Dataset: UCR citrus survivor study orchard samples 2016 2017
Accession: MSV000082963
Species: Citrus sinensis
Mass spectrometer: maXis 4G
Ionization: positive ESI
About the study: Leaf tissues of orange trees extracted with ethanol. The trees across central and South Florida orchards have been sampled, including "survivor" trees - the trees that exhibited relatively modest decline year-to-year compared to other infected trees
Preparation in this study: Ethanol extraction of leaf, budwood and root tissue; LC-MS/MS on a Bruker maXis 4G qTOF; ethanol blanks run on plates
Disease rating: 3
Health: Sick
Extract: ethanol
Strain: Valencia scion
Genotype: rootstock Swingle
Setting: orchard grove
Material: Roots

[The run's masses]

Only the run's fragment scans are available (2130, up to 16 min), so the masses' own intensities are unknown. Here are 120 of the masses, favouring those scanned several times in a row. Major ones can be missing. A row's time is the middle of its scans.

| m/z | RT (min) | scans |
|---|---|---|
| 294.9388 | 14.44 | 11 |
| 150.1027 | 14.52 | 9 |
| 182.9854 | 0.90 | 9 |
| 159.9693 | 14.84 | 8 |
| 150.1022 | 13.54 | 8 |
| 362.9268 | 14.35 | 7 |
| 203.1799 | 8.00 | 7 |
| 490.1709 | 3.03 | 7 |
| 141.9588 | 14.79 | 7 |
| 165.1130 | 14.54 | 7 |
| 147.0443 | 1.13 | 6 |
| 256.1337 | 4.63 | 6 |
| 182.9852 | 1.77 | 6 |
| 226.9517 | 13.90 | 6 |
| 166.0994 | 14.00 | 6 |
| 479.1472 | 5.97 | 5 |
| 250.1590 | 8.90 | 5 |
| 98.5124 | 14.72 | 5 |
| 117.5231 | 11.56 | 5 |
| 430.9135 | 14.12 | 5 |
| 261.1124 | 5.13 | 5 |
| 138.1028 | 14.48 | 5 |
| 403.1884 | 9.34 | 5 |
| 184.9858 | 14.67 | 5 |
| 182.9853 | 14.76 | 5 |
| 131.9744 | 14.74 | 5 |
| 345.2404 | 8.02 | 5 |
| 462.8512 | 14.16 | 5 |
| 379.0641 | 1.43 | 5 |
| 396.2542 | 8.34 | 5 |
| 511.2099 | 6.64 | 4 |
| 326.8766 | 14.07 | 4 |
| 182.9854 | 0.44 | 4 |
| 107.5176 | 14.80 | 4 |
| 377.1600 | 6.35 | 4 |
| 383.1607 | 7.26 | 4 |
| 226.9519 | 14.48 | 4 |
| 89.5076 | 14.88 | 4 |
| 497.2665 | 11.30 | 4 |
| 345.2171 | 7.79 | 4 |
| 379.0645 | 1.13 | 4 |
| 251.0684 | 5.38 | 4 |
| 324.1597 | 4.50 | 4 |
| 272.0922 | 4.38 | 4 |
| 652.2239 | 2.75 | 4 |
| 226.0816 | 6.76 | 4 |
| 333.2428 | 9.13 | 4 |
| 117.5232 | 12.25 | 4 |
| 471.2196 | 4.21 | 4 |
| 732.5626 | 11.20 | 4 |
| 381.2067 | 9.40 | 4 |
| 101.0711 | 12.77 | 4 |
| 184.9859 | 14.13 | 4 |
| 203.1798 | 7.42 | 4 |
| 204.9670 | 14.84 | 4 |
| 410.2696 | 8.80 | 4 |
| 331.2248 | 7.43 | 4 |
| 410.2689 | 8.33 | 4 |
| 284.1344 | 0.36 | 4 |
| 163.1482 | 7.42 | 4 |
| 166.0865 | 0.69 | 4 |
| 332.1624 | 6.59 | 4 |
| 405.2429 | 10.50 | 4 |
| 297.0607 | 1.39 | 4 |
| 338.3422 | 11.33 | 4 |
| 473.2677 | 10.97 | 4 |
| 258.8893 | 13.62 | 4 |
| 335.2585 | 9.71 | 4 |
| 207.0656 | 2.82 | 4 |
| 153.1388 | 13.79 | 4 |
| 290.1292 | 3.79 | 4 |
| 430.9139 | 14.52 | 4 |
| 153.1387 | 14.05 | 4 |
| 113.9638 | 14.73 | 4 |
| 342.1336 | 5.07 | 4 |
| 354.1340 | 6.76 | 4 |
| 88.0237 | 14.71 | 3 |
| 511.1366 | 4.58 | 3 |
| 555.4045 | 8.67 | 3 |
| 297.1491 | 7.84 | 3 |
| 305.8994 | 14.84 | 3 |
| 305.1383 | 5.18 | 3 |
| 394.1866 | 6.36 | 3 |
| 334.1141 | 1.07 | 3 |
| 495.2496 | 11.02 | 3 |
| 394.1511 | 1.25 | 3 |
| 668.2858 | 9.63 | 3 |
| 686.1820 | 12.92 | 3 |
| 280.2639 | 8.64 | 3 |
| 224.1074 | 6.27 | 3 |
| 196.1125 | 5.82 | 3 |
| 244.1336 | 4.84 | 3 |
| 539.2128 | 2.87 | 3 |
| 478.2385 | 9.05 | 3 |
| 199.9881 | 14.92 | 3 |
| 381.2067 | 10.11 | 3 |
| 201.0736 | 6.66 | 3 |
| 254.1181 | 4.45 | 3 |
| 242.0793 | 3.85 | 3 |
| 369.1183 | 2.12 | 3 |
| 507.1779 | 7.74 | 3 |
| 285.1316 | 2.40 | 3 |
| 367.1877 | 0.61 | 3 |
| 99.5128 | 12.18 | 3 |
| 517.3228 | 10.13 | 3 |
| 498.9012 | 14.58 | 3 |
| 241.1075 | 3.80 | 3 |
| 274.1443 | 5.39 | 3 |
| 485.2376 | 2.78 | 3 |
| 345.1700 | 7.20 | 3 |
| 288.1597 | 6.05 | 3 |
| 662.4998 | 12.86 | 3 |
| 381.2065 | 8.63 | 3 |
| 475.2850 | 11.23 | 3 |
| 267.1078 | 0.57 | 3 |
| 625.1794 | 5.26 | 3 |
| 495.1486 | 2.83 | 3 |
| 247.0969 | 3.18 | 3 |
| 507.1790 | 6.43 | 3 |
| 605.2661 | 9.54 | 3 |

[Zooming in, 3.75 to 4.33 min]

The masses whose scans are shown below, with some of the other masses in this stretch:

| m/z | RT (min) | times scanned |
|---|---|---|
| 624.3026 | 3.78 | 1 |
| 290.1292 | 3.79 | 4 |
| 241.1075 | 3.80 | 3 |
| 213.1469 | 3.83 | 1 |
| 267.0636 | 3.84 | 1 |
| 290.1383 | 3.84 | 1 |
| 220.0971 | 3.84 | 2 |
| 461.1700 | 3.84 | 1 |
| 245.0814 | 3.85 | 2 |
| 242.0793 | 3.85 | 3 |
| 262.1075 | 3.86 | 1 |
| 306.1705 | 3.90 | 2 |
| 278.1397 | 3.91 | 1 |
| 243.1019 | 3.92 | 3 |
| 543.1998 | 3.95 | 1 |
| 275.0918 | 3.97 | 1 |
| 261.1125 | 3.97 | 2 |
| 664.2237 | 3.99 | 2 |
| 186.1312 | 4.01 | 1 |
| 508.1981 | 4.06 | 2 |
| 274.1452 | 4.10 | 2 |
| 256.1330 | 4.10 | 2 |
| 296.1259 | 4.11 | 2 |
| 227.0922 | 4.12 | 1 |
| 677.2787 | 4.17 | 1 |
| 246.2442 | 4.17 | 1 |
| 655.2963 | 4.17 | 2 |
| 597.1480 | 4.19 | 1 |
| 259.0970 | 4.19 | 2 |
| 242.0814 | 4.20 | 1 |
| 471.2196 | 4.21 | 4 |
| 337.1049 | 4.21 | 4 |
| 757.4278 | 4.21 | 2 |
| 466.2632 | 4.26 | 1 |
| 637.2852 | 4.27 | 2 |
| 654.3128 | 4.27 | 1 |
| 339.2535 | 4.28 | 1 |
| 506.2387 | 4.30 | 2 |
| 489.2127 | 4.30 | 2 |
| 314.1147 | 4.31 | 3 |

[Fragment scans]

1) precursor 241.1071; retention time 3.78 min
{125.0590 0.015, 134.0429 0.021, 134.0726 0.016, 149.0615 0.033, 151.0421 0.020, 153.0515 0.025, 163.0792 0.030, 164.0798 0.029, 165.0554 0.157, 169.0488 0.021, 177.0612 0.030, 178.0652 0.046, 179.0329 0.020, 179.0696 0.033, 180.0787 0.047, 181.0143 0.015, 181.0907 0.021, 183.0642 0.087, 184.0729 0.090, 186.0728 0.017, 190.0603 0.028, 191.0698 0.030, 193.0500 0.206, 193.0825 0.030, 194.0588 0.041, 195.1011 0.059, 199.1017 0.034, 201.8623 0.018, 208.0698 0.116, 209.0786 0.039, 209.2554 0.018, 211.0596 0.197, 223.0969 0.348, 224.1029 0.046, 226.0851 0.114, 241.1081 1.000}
Ion C12H17O5+, likely [M+H]+ of C12H16O5; structure open. Likely class: Organooxygen compounds.
Candidates for C12H16O5 [M+H]+, with the chance of each:
  2',3',4',6'-Tetramethoxyacetophenone, COc1cc(OC)c(C(C)=O)c(OC)c1OC 0.17
  none of these 0.83
Assigned peaks:
  241.1081 precursor
  223.0969 C12H15O4+ loss of H2O
  211.0596 C10H11O5+ loss of C2H6
  195.1011 C11H15O3+ loss of CH2O2
  193.0500 C10H9O4+
  191.0698 C11H11O3+
  183.0642 C9H11O4+ loss of C3H6O
  179.0696 C10H11O3+ loss of C2H6O2
  179.0329 C9H7O4+
  169.0488 C8H9O4+ loss of C4H8O
  165.0554 C9H9O3+ loss of C3H8O2
  125.0590 C7H9O2+

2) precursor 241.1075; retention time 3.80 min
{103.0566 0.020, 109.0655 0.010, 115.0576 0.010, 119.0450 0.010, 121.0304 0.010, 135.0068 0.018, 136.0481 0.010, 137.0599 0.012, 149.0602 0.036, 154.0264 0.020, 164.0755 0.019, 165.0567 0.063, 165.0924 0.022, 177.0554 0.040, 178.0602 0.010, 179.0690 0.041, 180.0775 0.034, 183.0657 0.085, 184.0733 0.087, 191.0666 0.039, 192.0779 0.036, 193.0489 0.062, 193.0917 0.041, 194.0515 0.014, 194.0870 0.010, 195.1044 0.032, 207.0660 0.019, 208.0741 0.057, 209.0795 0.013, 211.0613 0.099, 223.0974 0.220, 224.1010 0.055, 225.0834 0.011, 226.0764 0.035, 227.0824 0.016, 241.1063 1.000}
Formula only (level 4): C12H16O5, [M+H]+.
Assigned peaks:
  241.1063 precursor
  223.0974 C12H15O4+ loss of H2O
  211.0613 C10H11O5+ loss of C2H6
  207.0660 C11H11O4+
  193.0489 C10H9O4+
  183.0657 C9H11O4+ loss of C3H6O
  179.0690 C10H11O3+ loss of C2H6O2
  177.0554 C10H9O3+
  165.0924 C10H13O2+ loss of C2H4O3
  149.0602 C9H9O2+ loss of C3H8O3
  137.0599 C8H9O2+
  109.0655 C7H9O+

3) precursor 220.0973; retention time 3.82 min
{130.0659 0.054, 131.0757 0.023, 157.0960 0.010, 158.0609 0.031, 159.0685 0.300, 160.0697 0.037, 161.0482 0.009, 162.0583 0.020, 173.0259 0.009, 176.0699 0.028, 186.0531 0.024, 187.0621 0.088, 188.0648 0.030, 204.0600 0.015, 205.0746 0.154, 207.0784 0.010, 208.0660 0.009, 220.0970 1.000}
Ion formula C12H14NO3+; adduct and structure open.
Assigned peaks:
  220.0970 precursor
  176.0699 C10H10NO2+ loss of C2H4O
  158.0609 C10H8NO+ loss of C2H6O2
  130.0659 C9H8N+ loss of C3H6O3

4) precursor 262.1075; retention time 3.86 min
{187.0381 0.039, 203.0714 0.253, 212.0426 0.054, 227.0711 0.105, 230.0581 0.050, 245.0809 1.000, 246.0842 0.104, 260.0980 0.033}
Ion formula C14H16NO4+; adduct and structure open.
Assigned peaks:
  245.0809 C14H13O4+ loss of NH3
  227.0711 C14H11O3+ loss of H2O + NH3
  203.0714 C12H11O3+ loss of C2H5NO

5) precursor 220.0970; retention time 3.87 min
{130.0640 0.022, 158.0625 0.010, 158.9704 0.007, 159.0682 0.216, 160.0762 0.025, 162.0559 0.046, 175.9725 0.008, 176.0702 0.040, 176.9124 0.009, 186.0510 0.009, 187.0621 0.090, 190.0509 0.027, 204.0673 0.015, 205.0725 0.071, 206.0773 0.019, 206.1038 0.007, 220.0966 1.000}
Ion formula C12H14NO3+; adduct and structure open.
Assigned peaks:
  220.0966 precursor
  204.0673 C11H10NO3+ loss of CH4
  190.0509 C10H8NO3+ loss of C2H6
  176.0702 C10H10NO2+ loss of C2H4O
  162.0559 C9H8NO2+ loss of C3H6O
  160.0762 C10H10NO+ loss of C2H4O2
  130.0640 C9H8N+ loss of C3H6O3

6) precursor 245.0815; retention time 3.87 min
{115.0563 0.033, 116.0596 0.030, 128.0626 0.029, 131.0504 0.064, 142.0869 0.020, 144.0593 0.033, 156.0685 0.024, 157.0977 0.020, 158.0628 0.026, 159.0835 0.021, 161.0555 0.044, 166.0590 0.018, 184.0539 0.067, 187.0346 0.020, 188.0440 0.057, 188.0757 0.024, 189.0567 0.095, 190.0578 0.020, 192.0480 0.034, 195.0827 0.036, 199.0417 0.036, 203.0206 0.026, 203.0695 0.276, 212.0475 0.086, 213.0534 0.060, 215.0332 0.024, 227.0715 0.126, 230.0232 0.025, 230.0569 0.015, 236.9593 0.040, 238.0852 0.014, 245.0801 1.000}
Ion formula C14H13O4+; adduct and structure open.
Candidates for C14H12O4 [M+H]+, with the chance of each:
  Suberenone, COc1cc2oc(=O)ccc2cc1C=CC(C)=O 0.14
  7-methoxy-3-[(E)-3-oxobut-1-enyl]chromen-2-one, COc1ccc2cc(C=CC(C)=O)c(=O)oc2c1 0.12
  7-methoxy-8-[(E)-3-oxobut-1-enyl]chromen-2-one, COc1ccc2ccc(=O)oc2c1C=CC(C)=O 0.06
  none of these 0.68
Assigned peaks:
  245.0801 precursor
  227.0715 C14H11O3+ loss of H2O
  215.0332 C12H7O4+ loss of C2H6
  213.0534 C13H9O3+ loss of CH4O
  203.0695 C12H11O3+ loss of C2H2O
  131.0504 C9H7O+

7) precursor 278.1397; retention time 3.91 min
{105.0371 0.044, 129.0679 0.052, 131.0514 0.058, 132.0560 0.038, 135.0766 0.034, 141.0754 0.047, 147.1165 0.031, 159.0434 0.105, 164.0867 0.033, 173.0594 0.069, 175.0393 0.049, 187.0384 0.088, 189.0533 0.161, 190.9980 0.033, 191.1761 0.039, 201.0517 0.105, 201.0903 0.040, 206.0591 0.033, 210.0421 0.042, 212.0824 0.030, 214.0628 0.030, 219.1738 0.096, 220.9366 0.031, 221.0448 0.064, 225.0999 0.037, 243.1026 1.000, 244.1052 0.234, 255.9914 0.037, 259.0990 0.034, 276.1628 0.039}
Ion C15H20NO4+, likely [M+NH4]+ of C15H16O4; structure open. Likely class: Coumarins and derivatives.
Assigned peaks:
  243.1026 C15H15O3+ loss of H2O + NH3
  201.0903 C13H13O2+ loss of C2H7NO2
  189.0533 C11H9O3+ loss of C4H11NO
  175.0393 C10H7O3+
  173.0594 C11H9O2+
  159.0434 C10H7O2+

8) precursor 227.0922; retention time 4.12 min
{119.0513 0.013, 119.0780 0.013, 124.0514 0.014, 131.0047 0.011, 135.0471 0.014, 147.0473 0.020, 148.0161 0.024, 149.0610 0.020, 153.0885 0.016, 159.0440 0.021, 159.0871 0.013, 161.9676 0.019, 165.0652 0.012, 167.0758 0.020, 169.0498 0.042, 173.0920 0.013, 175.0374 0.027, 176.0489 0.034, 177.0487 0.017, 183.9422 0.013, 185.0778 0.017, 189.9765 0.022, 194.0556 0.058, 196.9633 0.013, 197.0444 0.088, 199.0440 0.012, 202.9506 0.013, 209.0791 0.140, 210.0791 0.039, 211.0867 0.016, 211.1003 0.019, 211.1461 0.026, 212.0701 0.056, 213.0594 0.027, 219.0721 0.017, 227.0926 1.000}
Ion formula C11H15O5+; adduct and structure open. This scan alone may not settle the call.

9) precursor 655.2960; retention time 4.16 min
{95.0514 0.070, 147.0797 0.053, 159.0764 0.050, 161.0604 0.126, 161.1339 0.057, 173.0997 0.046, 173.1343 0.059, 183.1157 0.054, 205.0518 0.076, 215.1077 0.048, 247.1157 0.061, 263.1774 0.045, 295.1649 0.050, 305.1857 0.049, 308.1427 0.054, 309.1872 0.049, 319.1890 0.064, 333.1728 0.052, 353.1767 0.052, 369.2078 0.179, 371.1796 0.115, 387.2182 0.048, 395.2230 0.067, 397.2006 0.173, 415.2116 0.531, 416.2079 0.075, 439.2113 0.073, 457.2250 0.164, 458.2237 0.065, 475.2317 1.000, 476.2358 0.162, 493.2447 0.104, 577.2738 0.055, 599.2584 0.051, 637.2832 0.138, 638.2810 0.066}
Ion formula probably C32H47O14+.
Assigned peaks:
  637.2832 C32H45O13+ loss of H2O
  493.2447 C26H37O9+
  475.2317 C26H35O8+
  415.2116 C24H31O6+
  397.2006 C24H29O5+
  395.2230 C25H31O4+
  387.2182 C23H31O5+
  369.2078 C23H29O4+
  353.1767 C22H25O4+
  333.1728 C19H25O5+
  319.1890 C19H27O4+
  309.1872 C21H25O2+
  215.1077 C14H15O2+
  183.1157 C14H15+
  173.1343 C13H17+
  161.1339 C12H17+
  161.0604 C10H9O2+
  147.0797 C10H11O+

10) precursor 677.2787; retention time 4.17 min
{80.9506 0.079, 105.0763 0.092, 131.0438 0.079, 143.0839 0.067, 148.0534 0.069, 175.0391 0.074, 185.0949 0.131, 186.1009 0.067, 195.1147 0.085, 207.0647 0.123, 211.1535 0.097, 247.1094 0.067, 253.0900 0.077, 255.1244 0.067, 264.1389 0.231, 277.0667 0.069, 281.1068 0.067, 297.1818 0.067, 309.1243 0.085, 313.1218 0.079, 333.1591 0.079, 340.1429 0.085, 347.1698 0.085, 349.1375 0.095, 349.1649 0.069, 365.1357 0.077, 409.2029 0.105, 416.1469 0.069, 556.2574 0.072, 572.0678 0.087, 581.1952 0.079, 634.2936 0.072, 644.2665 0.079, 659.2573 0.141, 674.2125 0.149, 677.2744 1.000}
Ion formula probably C32H46NaO14+. Another ion of the same compound would help confirm this.
Assigned peaks:
  677.2744 precursor
  349.1375 C11H25O12+
  297.1818 C18H26NaO2+
  255.1244 C13H19O5+
  253.0900 C9H17O8+
  247.1094 C16H16NaO+
  175.0391 C10H7O3+

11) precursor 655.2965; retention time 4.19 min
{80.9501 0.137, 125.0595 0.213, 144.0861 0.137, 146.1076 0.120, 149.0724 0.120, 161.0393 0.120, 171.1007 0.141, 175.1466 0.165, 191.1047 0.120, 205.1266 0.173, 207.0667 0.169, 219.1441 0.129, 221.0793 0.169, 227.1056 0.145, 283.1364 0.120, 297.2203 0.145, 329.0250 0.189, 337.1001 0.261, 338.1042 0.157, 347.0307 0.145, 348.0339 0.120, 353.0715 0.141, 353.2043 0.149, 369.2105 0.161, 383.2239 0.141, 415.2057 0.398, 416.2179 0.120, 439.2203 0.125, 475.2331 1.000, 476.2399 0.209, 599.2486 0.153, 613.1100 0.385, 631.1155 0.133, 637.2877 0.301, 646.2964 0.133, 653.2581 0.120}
Ion formula probably C32H47O14+. This scan alone may not settle the call.
Assigned peaks:
  637.2877 C32H45O13+ loss of H2O
  475.2331 C26H35O8+
  439.2203 C19H35O11+
  383.2239 C24H31O4+
  369.2105 C16H33O9+
  353.0715 C12H17O12+
  297.2203 C21H29O+
  227.1056 C15H15O2+
  221.0793 C12H13O4+
  207.0667 C11H11O4+
  171.1007 C9H15O3+
  125.0595 C7H9O2+

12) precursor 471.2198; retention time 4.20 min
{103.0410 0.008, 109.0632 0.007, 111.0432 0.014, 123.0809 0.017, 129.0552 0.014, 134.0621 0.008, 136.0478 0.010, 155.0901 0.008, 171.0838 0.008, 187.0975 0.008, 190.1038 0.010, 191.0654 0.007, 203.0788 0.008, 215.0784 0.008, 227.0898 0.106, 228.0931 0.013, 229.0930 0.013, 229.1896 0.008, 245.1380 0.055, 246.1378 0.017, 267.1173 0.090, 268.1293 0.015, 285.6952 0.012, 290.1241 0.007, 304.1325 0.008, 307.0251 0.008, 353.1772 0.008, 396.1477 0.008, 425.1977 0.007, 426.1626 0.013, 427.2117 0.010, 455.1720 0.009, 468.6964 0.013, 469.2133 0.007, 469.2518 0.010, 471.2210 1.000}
Ion C21H36NaO10+, likely [M+Na]+ of C21H36O10; structure open. This scan alone may not settle the call.
Assigned peaks:
  471.2210 precursor
  215.0784 C6H15O8+
  187.0975 C9H15O4+
  129.0552 C6H9O3+
  123.0809 C8H11O+
  109.0632 C5H10NaO+

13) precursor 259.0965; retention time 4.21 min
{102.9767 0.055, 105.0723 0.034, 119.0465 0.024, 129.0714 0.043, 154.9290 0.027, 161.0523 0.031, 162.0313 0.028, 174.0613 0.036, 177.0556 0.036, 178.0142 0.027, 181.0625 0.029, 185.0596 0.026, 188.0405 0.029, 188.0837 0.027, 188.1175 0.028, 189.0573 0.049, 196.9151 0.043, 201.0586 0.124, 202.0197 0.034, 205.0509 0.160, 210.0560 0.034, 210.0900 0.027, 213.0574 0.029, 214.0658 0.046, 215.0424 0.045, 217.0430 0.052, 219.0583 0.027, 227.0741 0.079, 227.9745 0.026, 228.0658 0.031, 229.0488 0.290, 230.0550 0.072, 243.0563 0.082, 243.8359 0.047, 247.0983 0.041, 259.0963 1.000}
Ion formula C15H15O4+; adduct and structure open.

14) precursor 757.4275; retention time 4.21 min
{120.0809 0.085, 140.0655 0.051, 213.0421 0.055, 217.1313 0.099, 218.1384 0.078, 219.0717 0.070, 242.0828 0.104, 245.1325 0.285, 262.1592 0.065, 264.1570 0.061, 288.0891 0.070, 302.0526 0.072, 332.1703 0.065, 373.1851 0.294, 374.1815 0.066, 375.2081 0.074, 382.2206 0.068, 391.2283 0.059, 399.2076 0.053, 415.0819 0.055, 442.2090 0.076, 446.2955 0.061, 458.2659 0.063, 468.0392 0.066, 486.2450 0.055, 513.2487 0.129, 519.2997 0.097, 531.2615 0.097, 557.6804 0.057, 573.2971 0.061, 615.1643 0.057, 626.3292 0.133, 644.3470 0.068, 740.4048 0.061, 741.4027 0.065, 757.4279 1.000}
Ion formula probably C37H57N8O9+. This scan alone may not settle the call.
Assigned peaks:
  757.4279 precursor
  740.4048 C37H54N7O9+ loss of NH3
  262.1592 C19H20N+
  219.0717 C6H11N4O5+
  218.1384 C10H20NO4+
  120.0809 C8H10N+

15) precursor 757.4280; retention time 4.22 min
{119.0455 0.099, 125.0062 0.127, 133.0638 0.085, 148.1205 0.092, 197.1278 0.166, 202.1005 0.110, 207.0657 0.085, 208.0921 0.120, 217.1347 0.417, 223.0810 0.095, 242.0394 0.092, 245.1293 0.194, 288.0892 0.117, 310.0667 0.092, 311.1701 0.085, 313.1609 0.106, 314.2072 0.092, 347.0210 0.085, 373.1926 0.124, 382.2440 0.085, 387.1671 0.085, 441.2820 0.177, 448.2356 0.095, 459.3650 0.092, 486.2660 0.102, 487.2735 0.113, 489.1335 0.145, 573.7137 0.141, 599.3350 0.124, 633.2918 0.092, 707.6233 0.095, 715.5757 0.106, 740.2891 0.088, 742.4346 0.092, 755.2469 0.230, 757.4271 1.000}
Ion formula probably C37H57N8O9+. This scan alone may not settle the call.
Candidates for C37H56N8O9 [M+H]+, with the chance of each:
  CCC(C)C1NC(=O)C(C)NC(=O)C(CC(C)C)NC(=O)C(CO)NC(=O)C(CCC(N)=O)NC(=O)C(Cc2ccccc2)NC(=O)C2CCCN2C1=O 0.10
  none of these 0.90
Assigned peaks:
  757.4271 precursor
  489.1335 C20H21N6O9+
  245.1293 C14H17N2O2+
  217.1347 C13H17N2O+
  208.0921 C6H14N3O5+
  119.0455 C3H7N2O3+

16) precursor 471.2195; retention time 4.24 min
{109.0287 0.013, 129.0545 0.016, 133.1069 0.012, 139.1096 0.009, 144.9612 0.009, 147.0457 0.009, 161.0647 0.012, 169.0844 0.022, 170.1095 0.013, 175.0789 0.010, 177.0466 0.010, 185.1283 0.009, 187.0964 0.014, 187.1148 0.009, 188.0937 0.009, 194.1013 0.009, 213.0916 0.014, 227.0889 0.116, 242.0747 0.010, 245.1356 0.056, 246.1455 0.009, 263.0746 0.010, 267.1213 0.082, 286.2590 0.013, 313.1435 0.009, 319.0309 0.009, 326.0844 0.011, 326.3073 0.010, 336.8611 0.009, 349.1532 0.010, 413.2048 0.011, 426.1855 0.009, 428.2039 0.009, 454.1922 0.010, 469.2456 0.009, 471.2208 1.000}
Ion formula probably C21H36NaO10+. This scan alone may not settle the call.
Assigned peaks:
  471.2208 precursor
  313.1435 C19H21O4+
  245.1356 C10H22NaO5+
  227.0889 C9H16NaO5+
  213.0916 C14H13O2+
  187.0964 C9H15O4+
  169.0844 C7H14NaO3+
  147.0457 C9H7O2+
  139.1096 C7H16NaO+
  129.0545 C6H9O3+
  109.0287 C6H5O2+

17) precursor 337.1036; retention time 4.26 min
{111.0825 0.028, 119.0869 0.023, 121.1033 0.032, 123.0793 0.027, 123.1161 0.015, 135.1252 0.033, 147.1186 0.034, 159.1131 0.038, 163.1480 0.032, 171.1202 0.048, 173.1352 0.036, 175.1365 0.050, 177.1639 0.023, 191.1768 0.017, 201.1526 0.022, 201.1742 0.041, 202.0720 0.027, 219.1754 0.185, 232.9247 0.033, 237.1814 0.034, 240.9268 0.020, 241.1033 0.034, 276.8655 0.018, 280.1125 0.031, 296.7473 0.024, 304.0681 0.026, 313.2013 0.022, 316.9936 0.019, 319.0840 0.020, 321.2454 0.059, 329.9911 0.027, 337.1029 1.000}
Ion formula C18H18NaO5+; adduct and structure open. Another ion of the same compound would help confirm this.

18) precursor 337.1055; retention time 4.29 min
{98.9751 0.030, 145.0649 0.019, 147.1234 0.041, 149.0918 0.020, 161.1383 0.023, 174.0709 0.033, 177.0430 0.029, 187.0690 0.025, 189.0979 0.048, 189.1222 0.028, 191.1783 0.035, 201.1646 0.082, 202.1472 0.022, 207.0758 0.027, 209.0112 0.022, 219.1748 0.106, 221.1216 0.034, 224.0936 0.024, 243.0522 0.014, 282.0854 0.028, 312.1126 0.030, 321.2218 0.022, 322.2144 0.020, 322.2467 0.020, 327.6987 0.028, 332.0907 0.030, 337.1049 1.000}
Ion formula probably C18H18NaO5+. Another ion of the same compound would help confirm this.

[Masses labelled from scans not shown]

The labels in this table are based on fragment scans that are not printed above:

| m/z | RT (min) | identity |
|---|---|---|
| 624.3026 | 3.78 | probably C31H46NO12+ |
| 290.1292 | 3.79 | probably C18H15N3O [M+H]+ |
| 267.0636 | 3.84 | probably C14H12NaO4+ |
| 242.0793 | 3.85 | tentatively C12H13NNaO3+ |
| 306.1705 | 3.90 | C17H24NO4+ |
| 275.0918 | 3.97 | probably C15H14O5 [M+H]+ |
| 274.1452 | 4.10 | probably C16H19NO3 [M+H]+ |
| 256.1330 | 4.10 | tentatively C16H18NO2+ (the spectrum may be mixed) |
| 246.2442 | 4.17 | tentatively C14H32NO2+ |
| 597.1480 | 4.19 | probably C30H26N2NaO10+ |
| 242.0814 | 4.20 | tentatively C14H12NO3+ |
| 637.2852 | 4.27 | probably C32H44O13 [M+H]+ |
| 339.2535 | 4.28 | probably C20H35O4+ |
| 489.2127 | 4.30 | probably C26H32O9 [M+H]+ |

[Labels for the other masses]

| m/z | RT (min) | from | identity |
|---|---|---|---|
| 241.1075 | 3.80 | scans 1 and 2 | probably C12H16O5 [M+H]+ |
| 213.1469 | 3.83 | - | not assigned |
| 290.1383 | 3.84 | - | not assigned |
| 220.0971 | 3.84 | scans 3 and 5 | C12H14NO3+ |
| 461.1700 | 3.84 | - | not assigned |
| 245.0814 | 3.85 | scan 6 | C14H13O4+ |
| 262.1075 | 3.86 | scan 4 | C14H16NO4+ |
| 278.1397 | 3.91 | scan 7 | probably C15H16O4 [M+NH4]+ |
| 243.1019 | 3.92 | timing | probably [M+H-H2O]+ of the molecule that gives 278.1397 (C15H16O4) |
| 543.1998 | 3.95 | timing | probably [2M+Na]+ of the molecule that gives 278.1397 (C15H16O4) |
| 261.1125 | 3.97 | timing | probably [M+H]+ of the molecule that gives 278.1397 (C15H16O4) |
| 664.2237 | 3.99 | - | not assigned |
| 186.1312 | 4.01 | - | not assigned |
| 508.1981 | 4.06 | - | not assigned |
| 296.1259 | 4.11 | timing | probably [M+Na]+ of the molecule that gives 274.1452 (C16H19NO3) |
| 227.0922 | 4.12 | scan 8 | probably C11H15O5+ |
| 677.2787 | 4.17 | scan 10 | tentatively C32H46NaO14+ |
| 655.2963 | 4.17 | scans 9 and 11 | tentatively C32H47O14+ |
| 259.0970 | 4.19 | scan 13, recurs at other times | probably C15H15O4+ (perhaps background, or a peak's tail) |
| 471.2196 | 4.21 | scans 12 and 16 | probably C21H36O10 [M+Na]+ |
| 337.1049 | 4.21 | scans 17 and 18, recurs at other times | probably C18H18NaO5+ (perhaps background, or a peak's tail) |
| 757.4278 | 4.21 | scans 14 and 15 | tentatively C37H57N8O9+ |
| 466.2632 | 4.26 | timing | probably [M+NH4]+ of the molecule that gives 471.2196 (C21H36O10) |
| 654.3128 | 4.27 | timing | probably [M+NH4]+ of the molecule that gives 637.2852 (C32H44O13) |
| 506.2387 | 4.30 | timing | probably [M+NH4]+ of the molecule that gives 489.2127 (C26H32O9) |
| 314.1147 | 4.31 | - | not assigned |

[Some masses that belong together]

- At 3.91 min, 4 masses probably come from one molecule, C15H16O4: 278.1397 [M+NH4]+, 261.1125 [M+H]+, 243.1019 [M+H-H2O]+ and 543.1998 [2M+Na]+.
- At 4.10 min, 2 masses probably come from one molecule, C16H19NO3: 274.1452 [M+H]+ and 296.1259 [M+Na]+.
- At 4.21 min, 2 masses probably come from one molecule, C21H36O10: 471.2196 [M+Na]+ and 466.2632 [M+NH4]+.
- At 4.27 min, 2 masses probably come from one molecule, C32H44O13: 637.2852 [M+H]+ and 654.3128 [M+NH4]+.
- At 4.30 min, 2 masses probably come from one molecule, C26H32O9: 489.2127 [M+H]+ and 506.2387 [M+NH4]+.